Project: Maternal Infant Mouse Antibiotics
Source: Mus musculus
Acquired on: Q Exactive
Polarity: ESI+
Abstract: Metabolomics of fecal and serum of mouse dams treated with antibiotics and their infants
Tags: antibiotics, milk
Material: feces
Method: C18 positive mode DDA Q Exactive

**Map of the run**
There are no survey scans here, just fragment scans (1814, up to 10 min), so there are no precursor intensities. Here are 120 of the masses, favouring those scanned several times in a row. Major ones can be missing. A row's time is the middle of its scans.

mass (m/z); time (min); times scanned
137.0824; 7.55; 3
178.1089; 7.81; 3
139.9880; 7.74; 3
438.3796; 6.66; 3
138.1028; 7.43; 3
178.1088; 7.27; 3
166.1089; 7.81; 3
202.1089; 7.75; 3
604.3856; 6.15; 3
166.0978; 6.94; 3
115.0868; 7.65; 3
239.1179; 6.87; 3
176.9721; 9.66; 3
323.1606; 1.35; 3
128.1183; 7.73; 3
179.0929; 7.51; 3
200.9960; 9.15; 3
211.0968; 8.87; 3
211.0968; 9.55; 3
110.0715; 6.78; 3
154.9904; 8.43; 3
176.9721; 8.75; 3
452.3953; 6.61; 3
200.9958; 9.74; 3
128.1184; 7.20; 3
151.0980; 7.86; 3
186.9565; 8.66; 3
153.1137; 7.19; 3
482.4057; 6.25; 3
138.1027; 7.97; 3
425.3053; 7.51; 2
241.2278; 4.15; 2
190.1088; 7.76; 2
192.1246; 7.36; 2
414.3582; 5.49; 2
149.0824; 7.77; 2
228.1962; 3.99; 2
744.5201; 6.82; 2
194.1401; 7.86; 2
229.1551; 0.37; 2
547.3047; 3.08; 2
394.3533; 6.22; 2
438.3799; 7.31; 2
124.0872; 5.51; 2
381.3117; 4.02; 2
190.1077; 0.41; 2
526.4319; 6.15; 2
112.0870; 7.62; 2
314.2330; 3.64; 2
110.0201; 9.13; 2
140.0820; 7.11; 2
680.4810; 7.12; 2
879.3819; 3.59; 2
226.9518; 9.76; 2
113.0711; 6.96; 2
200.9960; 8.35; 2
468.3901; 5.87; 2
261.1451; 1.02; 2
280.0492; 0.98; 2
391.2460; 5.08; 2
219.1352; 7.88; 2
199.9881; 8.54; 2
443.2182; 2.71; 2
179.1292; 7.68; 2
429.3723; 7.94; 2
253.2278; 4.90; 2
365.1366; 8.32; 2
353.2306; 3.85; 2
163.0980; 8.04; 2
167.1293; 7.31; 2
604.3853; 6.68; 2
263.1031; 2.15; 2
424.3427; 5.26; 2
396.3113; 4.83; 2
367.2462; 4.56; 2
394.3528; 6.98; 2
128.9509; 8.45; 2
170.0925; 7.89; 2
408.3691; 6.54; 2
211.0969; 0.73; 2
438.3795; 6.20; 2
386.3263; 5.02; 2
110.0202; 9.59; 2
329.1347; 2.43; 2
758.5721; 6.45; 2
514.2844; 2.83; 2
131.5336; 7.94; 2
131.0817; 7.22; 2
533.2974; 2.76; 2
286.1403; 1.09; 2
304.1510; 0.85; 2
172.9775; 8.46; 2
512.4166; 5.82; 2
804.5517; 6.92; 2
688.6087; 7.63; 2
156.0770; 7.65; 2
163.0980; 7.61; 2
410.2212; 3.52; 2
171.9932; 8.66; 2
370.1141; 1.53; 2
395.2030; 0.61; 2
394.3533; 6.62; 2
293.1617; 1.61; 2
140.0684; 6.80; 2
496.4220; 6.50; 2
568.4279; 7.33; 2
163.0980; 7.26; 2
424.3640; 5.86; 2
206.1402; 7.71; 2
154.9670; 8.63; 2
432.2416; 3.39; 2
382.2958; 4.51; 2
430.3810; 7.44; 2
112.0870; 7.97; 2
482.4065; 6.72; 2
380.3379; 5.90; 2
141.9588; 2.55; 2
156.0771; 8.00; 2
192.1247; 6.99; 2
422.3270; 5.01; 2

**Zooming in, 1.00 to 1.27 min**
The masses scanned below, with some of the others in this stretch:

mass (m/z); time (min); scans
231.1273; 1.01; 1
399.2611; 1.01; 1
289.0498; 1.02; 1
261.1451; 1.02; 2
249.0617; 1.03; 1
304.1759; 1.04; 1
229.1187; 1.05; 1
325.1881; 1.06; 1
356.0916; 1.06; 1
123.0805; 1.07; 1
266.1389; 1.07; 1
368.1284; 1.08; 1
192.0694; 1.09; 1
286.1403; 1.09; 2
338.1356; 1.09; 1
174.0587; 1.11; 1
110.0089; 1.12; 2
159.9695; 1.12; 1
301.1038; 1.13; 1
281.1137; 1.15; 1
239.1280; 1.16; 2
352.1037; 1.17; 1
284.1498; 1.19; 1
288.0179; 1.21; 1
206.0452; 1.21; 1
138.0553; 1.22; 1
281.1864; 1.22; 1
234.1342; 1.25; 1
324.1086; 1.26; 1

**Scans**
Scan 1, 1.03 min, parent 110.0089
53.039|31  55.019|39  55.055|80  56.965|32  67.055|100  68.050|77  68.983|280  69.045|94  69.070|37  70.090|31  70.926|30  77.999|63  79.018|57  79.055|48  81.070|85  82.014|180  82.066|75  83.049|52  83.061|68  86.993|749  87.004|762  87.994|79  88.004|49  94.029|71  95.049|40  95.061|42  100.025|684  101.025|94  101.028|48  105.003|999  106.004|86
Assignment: Probably not a sample metabolite as such: magnesium adduct ion, MgC3H4NO2+. Estimated probability 0.96.

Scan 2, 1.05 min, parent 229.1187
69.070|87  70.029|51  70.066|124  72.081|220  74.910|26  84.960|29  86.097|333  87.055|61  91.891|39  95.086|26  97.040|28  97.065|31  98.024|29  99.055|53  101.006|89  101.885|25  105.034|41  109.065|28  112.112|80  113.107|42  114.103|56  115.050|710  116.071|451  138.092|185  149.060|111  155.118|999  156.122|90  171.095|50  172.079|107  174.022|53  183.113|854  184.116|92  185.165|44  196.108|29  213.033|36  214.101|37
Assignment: C10H17N2O4+; most likely C10H16N2O4 as [M+H]+. No structure assigned. Estimated probability 0.93. Class: Carboxylic acids and derivatives.
Fragment ions: 69.070: C5H9+ (loss of C5H8N2O4); 70.029: C3H4NO+ (loss of C7H13NO3); 70.066: C4H8N+ (loss of C6H9NO4); 72.081: C4H10N+ (loss of C6H7NO4); 86.097: C5H12N+ (loss of C5H5NO4); 87.055: C3H7N2O+ (loss of C7H10O3); 99.055: C4H7N2O+ (loss of C6H10O3); 105.034: C7H5O+; 112.112: C7H14N+ (loss of C3H3NO4); 113.107: C6H13N2+ (loss of C4H4O4); 115.050: C4H7N2O2+ (loss of C6H10O2); 116.071: C5H10NO2+ (loss of C5H7NO2); 138.092: C8H12NO+ (loss of C2H5NO3); 149.060: C9H9O2+; 155.118: C8H15N2O+ (loss of C2H2O3); 183.113: C9H15N2O2+ (loss of CH2O2)

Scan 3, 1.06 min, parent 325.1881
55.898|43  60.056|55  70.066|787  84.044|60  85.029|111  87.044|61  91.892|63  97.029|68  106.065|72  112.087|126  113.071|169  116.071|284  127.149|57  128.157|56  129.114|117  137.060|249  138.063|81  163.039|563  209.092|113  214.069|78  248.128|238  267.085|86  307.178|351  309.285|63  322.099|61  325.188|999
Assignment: Losses from the precursor: H2O to 307.178. Tentative formulas, best first: C15H25N4O4+, score 0.60. The first would be C15H24N4O4 as [M+H]+. If C15H25N4O4+: fragments: 307.178 C15H23N4O3+, 248.128 C14H18NO3+, 209.092 C10H13N2O3+, 163.039 C9H7O3+, 137.060 C8H9O2+, 129.114 C5H13N4+, 127.149 C9H19+, 116.071 C5H10NO2+, 113.071 C5H9N2O+, 112.087 C5H10N3+, 106.065 C7H8N+, 97.029 C5H5O2+, 87.044 C4H7O2+, 85.029 C4H5O2+, 84.044 C4H6NO+, 70.066 C4H8N+.

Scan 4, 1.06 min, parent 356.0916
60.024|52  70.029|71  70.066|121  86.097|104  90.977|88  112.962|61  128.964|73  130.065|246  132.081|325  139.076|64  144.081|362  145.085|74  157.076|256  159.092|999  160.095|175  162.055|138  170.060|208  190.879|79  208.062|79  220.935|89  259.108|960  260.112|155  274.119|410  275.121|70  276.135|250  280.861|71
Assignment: C14H18N3O6S+; most likely C14H17N3O6S as [M+H]+. No structure assigned. Estimated probability 0.82. Class: Carboxylic acids and derivatives.
Fragment ions: 70.029: C3H4NO+; 70.066: C4H8N+; 86.097: C5H12N+; 128.964: C4HO3S+; 130.065: C9H8N+; 132.081: C9H10N+; 139.076: C8H11O2+; 144.081: C10H10N+; 157.076: C10H9N2+ (loss of C4H9NO6S); 159.092: C10H11N2+ (loss of C4H7NO6S); 162.055: C9H8NO2+ (loss of C5H10N2O4S); 208.062: C10H10NO4+ (loss of C4H8N2O2S); 259.108: C14H15N2O3+ (loss of H3NO3S); 274.119: C14H16N3O3+ (loss of H2O3S); 276.135: C14H18N3O3+ (loss of SO3)
Possible structures for C14H17N3O6S [M+H]+ (probability): NC(Cc1c[nH]c2ccccc12)C(=O)NC(CS(=O)(=O)O)C(=O)O (in silico): 0.17; something else: 0.83

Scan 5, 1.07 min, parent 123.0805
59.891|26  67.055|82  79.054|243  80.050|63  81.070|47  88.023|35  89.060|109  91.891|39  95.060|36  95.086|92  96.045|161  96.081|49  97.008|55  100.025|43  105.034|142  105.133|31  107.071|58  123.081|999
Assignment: C8H11O+; most likely C8H10O as [M+H]+. No structure assigned.

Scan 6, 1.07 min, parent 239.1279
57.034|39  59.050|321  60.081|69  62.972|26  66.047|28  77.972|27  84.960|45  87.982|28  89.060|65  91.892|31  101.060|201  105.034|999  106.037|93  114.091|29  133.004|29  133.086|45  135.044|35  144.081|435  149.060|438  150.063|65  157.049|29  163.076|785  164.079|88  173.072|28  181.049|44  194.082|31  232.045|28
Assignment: Tentative composition C13H19O4+. Estimated probability 0.71.
Fragment ions: 59.050: C3H7O+ (loss of C10H12O3); 89.060: C4H9O2+ (loss of C9H10O2); 101.060: C5H9O2+ (loss of C8H10O2); 105.034: C7H5O+ (loss of C6H14O3); 133.086: C6H13O3+ (loss of C7H6O); 149.060: C9H9O2+ (loss of C4H10O2); 163.076: C10H11O2+ (loss of C3H8O2); 181.049: C9H9O4+ (loss of C4H10)

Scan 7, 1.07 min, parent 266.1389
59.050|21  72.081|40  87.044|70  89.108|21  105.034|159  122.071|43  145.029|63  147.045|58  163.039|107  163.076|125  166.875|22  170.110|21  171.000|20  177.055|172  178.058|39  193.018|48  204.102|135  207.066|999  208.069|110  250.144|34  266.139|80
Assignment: C14H20NO4+; most likely C14H20NO4 as [M]+. No structure assigned. Estimated probability 0.91.
Fragment ions: 87.044: C4H7O2+ (loss of C10H13NO2); 105.034: C7H5O+ (loss of C7H15NO3); 145.029: C9H5O2+; 147.045: C9H7O2+ (loss of C5H13NO2); 163.039: C9H7O3+ (loss of C5H13NO); 163.076: C10H11O2+ (loss of C4H9NO2); 177.055: C10H9O3+ (loss of C4H11NO); 204.102: C12H14NO2+ (loss of C2H6O2); 207.066: C11H11O4+ (loss of C3H9N); 266.139: precursor
Possible structures for C14H20NO4 [M]+ (probability): Caffeoylcholine, C[N+](C)(C)CCOC(=O)C=Cc1ccc(O)c(O)c1: 0.22; something else: 0.78

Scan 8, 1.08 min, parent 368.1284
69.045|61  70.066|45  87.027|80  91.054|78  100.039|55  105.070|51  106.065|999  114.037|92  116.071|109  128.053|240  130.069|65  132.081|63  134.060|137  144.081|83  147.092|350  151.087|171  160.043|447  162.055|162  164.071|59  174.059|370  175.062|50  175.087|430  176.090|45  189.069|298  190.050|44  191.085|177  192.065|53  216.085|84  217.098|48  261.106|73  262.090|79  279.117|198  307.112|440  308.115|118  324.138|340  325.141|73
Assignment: Tentatively CC1(C)SC(C(NC(=O)C(N)c2ccccc2)C(=O)O)NC1C(=O)O or a related isomer (C16H21N3O5S, [M+H]+). Estimated probability 0.59. Class: Carboxylic acids and derivatives.
Fragment ions: 69.045: C3H5N2+; 70.066: C4H8N+; 87.027: C4H7S+; 91.054: C7H7+; 100.039: C4H6NO2+; 105.070: C8H9+; 106.065: C7H8N+; 114.037: C5H8NS+; 116.071: C5H10NO2+; 128.053: C6H10NS+; 130.069: C6H12NS+; 132.081: C9H10N+; 134.060: C8H8NO+; 144.081: C10H10N+; 147.092: C9H11N2+; 151.087: C8H11N2O+; 160.043: C6H10NO2S+; 162.055: C9H8NO2+; 164.071: C9H10NO2+; 174.059: C7H12NO2S+ (loss of C9H10N2O3); 175.087: C10H11N2O+ (loss of C6H11NO4S); 190.050: C10H8NO3+ (loss of C6H14N2O2S); 192.065: C10H10NO3+ (loss of C6H12N2O2S); 216.085: C13H14NS+ (loss of C3H8N2O5); 217.098: C12H13N2O2+ (loss of C4H9NO3S); 261.106: C14H17N2OS+ (loss of C2H5NO4); 262.090: C14H16NO2S+ (loss of C2H6N2O3); 279.117: C14H19N2O2S+ (loss of C2H3NO3); 307.112: C15H19N2O3S+ (loss of CH3NO2); 324.138: C15H22N3O3S+ (loss of CO2)

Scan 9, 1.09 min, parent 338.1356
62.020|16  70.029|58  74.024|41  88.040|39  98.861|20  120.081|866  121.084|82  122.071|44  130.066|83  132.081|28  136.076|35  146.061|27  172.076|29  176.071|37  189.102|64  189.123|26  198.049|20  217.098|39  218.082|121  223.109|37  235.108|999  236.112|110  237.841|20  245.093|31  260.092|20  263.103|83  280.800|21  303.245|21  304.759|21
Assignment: C15H20N3O6+; most likely C15H19N3O6 as [M+H]+. No structure assigned. Estimated probability 0.98.
Fragment ions: 70.029: C3H4NO+; 74.024: C2H4NO2+; 120.081: C8H10N+; 122.071: C6H8N3+; 130.066: C9H8N+; 189.102: C11H13N2O+ (loss of C4H7NO5); 218.082: C12H12NO3+ (loss of C3H8N2O3); 235.108: C12H15N2O3+ (loss of C3H5NO3); 263.103: C13H15N2O4+ (loss of C2H5NO2)
Possible structures for C15H19N3O6 [M+H]+ (probability): Asp-Phe-Gly, NC(CC(=O)O)C(=O)NC(Cc1ccccc1)C(=O)NCC(=O)O: 0.47; NC(CC(=O)NC(Cc1ccccc1)C(=O)NCC(=O)O)C(=O)O (in silico): 0.03; something else: 0.50

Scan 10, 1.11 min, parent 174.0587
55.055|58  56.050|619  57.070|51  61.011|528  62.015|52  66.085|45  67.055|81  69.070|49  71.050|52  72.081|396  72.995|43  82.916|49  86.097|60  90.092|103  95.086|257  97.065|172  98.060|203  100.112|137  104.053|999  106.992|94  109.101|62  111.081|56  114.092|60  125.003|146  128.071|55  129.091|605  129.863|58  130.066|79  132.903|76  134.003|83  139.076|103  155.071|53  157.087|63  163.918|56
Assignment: Tentatively N-acetyl-dl-methionine, CSCCC(NC(C)=O)C(=O)O (C7H13NO3S, [M+H-H2O]+). Estimated probability 0.69. Class: Carboxylic acids and derivatives.
Fragment ions: 55.055: C4H7+ (loss of C3H5NO2S); 56.050: C3H6N+ (loss of C4H6O2S); 57.070: C4H9+ (loss of C3H3NO2S); 61.011: C2H5S+ (loss of C5H7NO2); 67.055: C5H7+ (loss of C2H5NO2S); 69.070: C5H9+ (loss of C2H3NO2S); 71.050: C4H7O+ (loss of C3H5NOS); 72.081: C4H10N+ (loss of C3H2O2S); 86.097: C5H12N+ (loss of C2O2S); 95.086: C7H11+ (loss of HNO2S); 97.065: C6H9O+ (loss of CH3NOS); 98.060: C5H8NO+ (loss of C2H4OS); 104.053: C4H10NS+ (loss of C3H2O2); 111.081: C7H11O+ (loss of HNOS); 114.092: C6H12NO+ (loss of COS); 128.071: C6H10NO2+ (loss of CH2S)
Possible structures for C7H13NO3S [M+H-H2O]+ (probability): N-acetyl-dl-methionine, CSCCC(NC(C)=O)C(=O)O: 0.69; something else: 0.31

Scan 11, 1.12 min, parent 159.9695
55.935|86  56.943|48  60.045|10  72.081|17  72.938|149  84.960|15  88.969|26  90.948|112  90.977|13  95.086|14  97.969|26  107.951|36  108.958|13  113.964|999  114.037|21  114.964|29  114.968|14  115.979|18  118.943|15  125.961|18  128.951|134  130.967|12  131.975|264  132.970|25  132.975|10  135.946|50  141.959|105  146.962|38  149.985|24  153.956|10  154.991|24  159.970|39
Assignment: Reads as inorganic or metal-containing ion. Estimated probability 0.80.

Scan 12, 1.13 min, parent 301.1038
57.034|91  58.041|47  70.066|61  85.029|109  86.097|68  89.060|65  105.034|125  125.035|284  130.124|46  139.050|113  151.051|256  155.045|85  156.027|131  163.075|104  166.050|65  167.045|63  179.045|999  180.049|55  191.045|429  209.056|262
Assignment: C12H17N2O7+; most likely C12H16N2O7 as [M+H]+. No structure assigned. Estimated probability 0.97.
Fragment ions: 57.034: C3H5O+; 70.066: C4H8N+; 85.029: C4H5O2+; 86.097: C5H12N+; 89.060: C4H9O2+; 105.034: C7H5O+ (loss of C5H12N2O6); 125.035: C5H5N2O2+ (loss of C7H12O5); 139.050: C6H7N2O2+ (loss of C6H10O5); 151.051: C7H7N2O2+ (loss of C5H10O5); 155.045: C6H7N2O3+ (loss of C6H10O4); 163.075: C10H11O2+ (loss of C2H6N2O5); 166.050: C8H8NO3+ (loss of C4H9NO4); 167.045: C7H7N2O3+ (loss of C5H10O4); 179.045: C8H7N2O3+ (loss of C4H10O4); 191.045: C9H7N2O3+; 209.056: C9H9N2O4+ (loss of C3H8O3)

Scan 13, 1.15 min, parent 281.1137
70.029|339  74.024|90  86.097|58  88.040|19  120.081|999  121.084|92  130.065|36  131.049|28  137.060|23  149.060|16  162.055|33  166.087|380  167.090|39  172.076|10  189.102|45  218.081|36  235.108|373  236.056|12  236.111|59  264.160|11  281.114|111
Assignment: Tentatively beta-aspartyl-phenylalanine, NC(CC(=O)NC(Cc1ccccc1)C(=O)O)C(=O)O (C13H16N2O5, [M+H]+). Estimated probability 0.62.
Fragment ions: 70.029: C3H4NO+; 74.024: C2H4NO2+; 86.097: C5H12N+ (loss of C8H5NO5); 120.081: C8H10N+ (loss of C5H7NO5); 166.087: C9H12NO2+ (loss of C4H5NO3); 189.102: C11H13N2O+ (loss of C2H4O4); 235.108: C12H15N2O3+ (loss of CH2O2); 281.114: precursor
Possible structures for C13H16N2O5 [M+H]+ (probability): beta-aspartyl-phenylalanine, NC(CC(=O)NC(Cc1ccccc1)C(=O)O)C(=O)O: 0.62; Asp-Phe, NC(CC(=O)O)C(=O)NC(Cc1ccccc1)C(=O)O: 0.05; something else: 0.33

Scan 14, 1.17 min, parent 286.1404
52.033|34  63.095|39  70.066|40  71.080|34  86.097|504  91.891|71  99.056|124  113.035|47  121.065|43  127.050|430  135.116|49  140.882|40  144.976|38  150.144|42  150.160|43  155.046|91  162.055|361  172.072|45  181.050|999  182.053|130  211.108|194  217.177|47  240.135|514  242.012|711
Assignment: C12H20N3O5+; most likely C12H19N3O5 as [M+H]+. No structure assigned. Estimated probability 0.75.
Fragment ions: 70.066: C4H8N+; 86.097: C5H12N+; 99.056: C4H7N2O+ (loss of C8H13NO4); 113.035: C4H5N2O2+ (loss of C8H15NO3); 121.065: C8H9O+ (loss of C4H11N3O4); 127.050: C5H7N2O2+ (loss of C7H13NO3); 135.116: C10H15+ (loss of C2H5N3O5); 155.046: C6H7N2O3+ (loss of C6H13NO2); 162.055: C9H8NO2+; 172.072: C6H10N3O3+ (loss of C6H10O2); 181.050: C9H9O4+ (loss of C3H11N3O); 211.108: C10H15N2O3+ (loss of C2H5NO2); 240.135: C11H18N3O3+ (loss of CH2O2)

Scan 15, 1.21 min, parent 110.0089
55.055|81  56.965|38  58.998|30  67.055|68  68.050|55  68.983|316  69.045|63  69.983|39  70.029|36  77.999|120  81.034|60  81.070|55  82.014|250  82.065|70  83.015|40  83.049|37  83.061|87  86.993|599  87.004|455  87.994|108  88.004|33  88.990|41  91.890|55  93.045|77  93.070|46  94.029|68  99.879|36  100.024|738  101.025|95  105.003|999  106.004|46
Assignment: Probably not a sample metabolite as such: magnesium adduct ion, MgC3H4NO2+. Estimated probability 0.96.

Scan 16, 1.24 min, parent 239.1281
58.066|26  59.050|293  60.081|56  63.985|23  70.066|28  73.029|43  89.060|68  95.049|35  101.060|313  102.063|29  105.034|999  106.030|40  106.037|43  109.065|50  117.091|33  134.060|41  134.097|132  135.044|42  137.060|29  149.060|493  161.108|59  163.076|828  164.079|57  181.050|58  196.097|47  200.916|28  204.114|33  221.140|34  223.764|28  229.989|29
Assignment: Tentative composition C13H19O4+. Estimated probability 0.71.
Fragment ions: 59.050: C3H7O+ (loss of C10H12O3); 73.029: C3H5O2+ (loss of C10H14O2); 89.060: C4H9O2+ (loss of C9H10O2); 101.060: C5H9O2+ (loss of C8H10O2); 105.034: C7H5O+ (loss of C6H14O3); 109.065: C7H9O+ (loss of C6H10O3); 135.044: C8H7O2+ (loss of C5H12O2); 149.060: C9H9O2+ (loss of C4H10O2); 163.076: C10H11O2+ (loss of C3H8O2); 181.050: C9H9O4+ (loss of C4H10)

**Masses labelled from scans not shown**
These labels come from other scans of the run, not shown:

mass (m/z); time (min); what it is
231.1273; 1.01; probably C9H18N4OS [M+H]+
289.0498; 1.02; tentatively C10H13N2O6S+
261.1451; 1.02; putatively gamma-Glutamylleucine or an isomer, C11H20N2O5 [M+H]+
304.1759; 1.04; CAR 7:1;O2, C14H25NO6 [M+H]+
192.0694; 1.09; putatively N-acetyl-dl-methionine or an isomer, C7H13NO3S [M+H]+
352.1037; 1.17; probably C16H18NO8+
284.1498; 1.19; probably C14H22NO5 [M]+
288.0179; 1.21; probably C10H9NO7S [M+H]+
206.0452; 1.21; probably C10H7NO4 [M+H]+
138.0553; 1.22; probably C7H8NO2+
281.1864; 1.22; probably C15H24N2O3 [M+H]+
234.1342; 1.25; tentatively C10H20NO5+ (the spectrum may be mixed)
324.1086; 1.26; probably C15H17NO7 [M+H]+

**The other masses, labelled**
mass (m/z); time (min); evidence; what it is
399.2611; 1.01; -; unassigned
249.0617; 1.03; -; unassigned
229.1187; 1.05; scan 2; probably C10H16N2O4 [M+H]+
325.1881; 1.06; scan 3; unassigned
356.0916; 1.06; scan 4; probably C14H17N3O6S [M+H]+
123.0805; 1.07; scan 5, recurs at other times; probably C8H10O [M+H]+ (perhaps background, or a peak's tail)
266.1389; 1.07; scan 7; probably C14H20NO4 [M]+
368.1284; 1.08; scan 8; tentatively CC1(C)SC(C(NC(=O)C(N)c2ccccc2)C(=O)O)NC1C(=O)O or an isomer, C16H21N3O5S [M+H]+
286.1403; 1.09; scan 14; probably C12H19N3O5 [M+H]+
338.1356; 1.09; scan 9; probably C15H19N3O6 [M+H]+
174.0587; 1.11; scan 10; tentatively N-acetyl-dl-methionine, C7H13NO3S [M+H-H2O]+
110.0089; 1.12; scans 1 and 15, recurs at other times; probably a magnesium adduct ion (perhaps background, or a peak's tail)
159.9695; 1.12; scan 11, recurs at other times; probably an inorganic or metal-containing ion (perhaps background, or a peak's tail)
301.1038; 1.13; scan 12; probably C12H16N2O7 [M+H]+
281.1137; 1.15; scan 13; tentatively beta-aspartyl-phenylalanine, C13H16N2O5 [M+H]+
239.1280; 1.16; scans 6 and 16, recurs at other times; tentatively C13H19O4+ (perhaps background, or a peak's tail)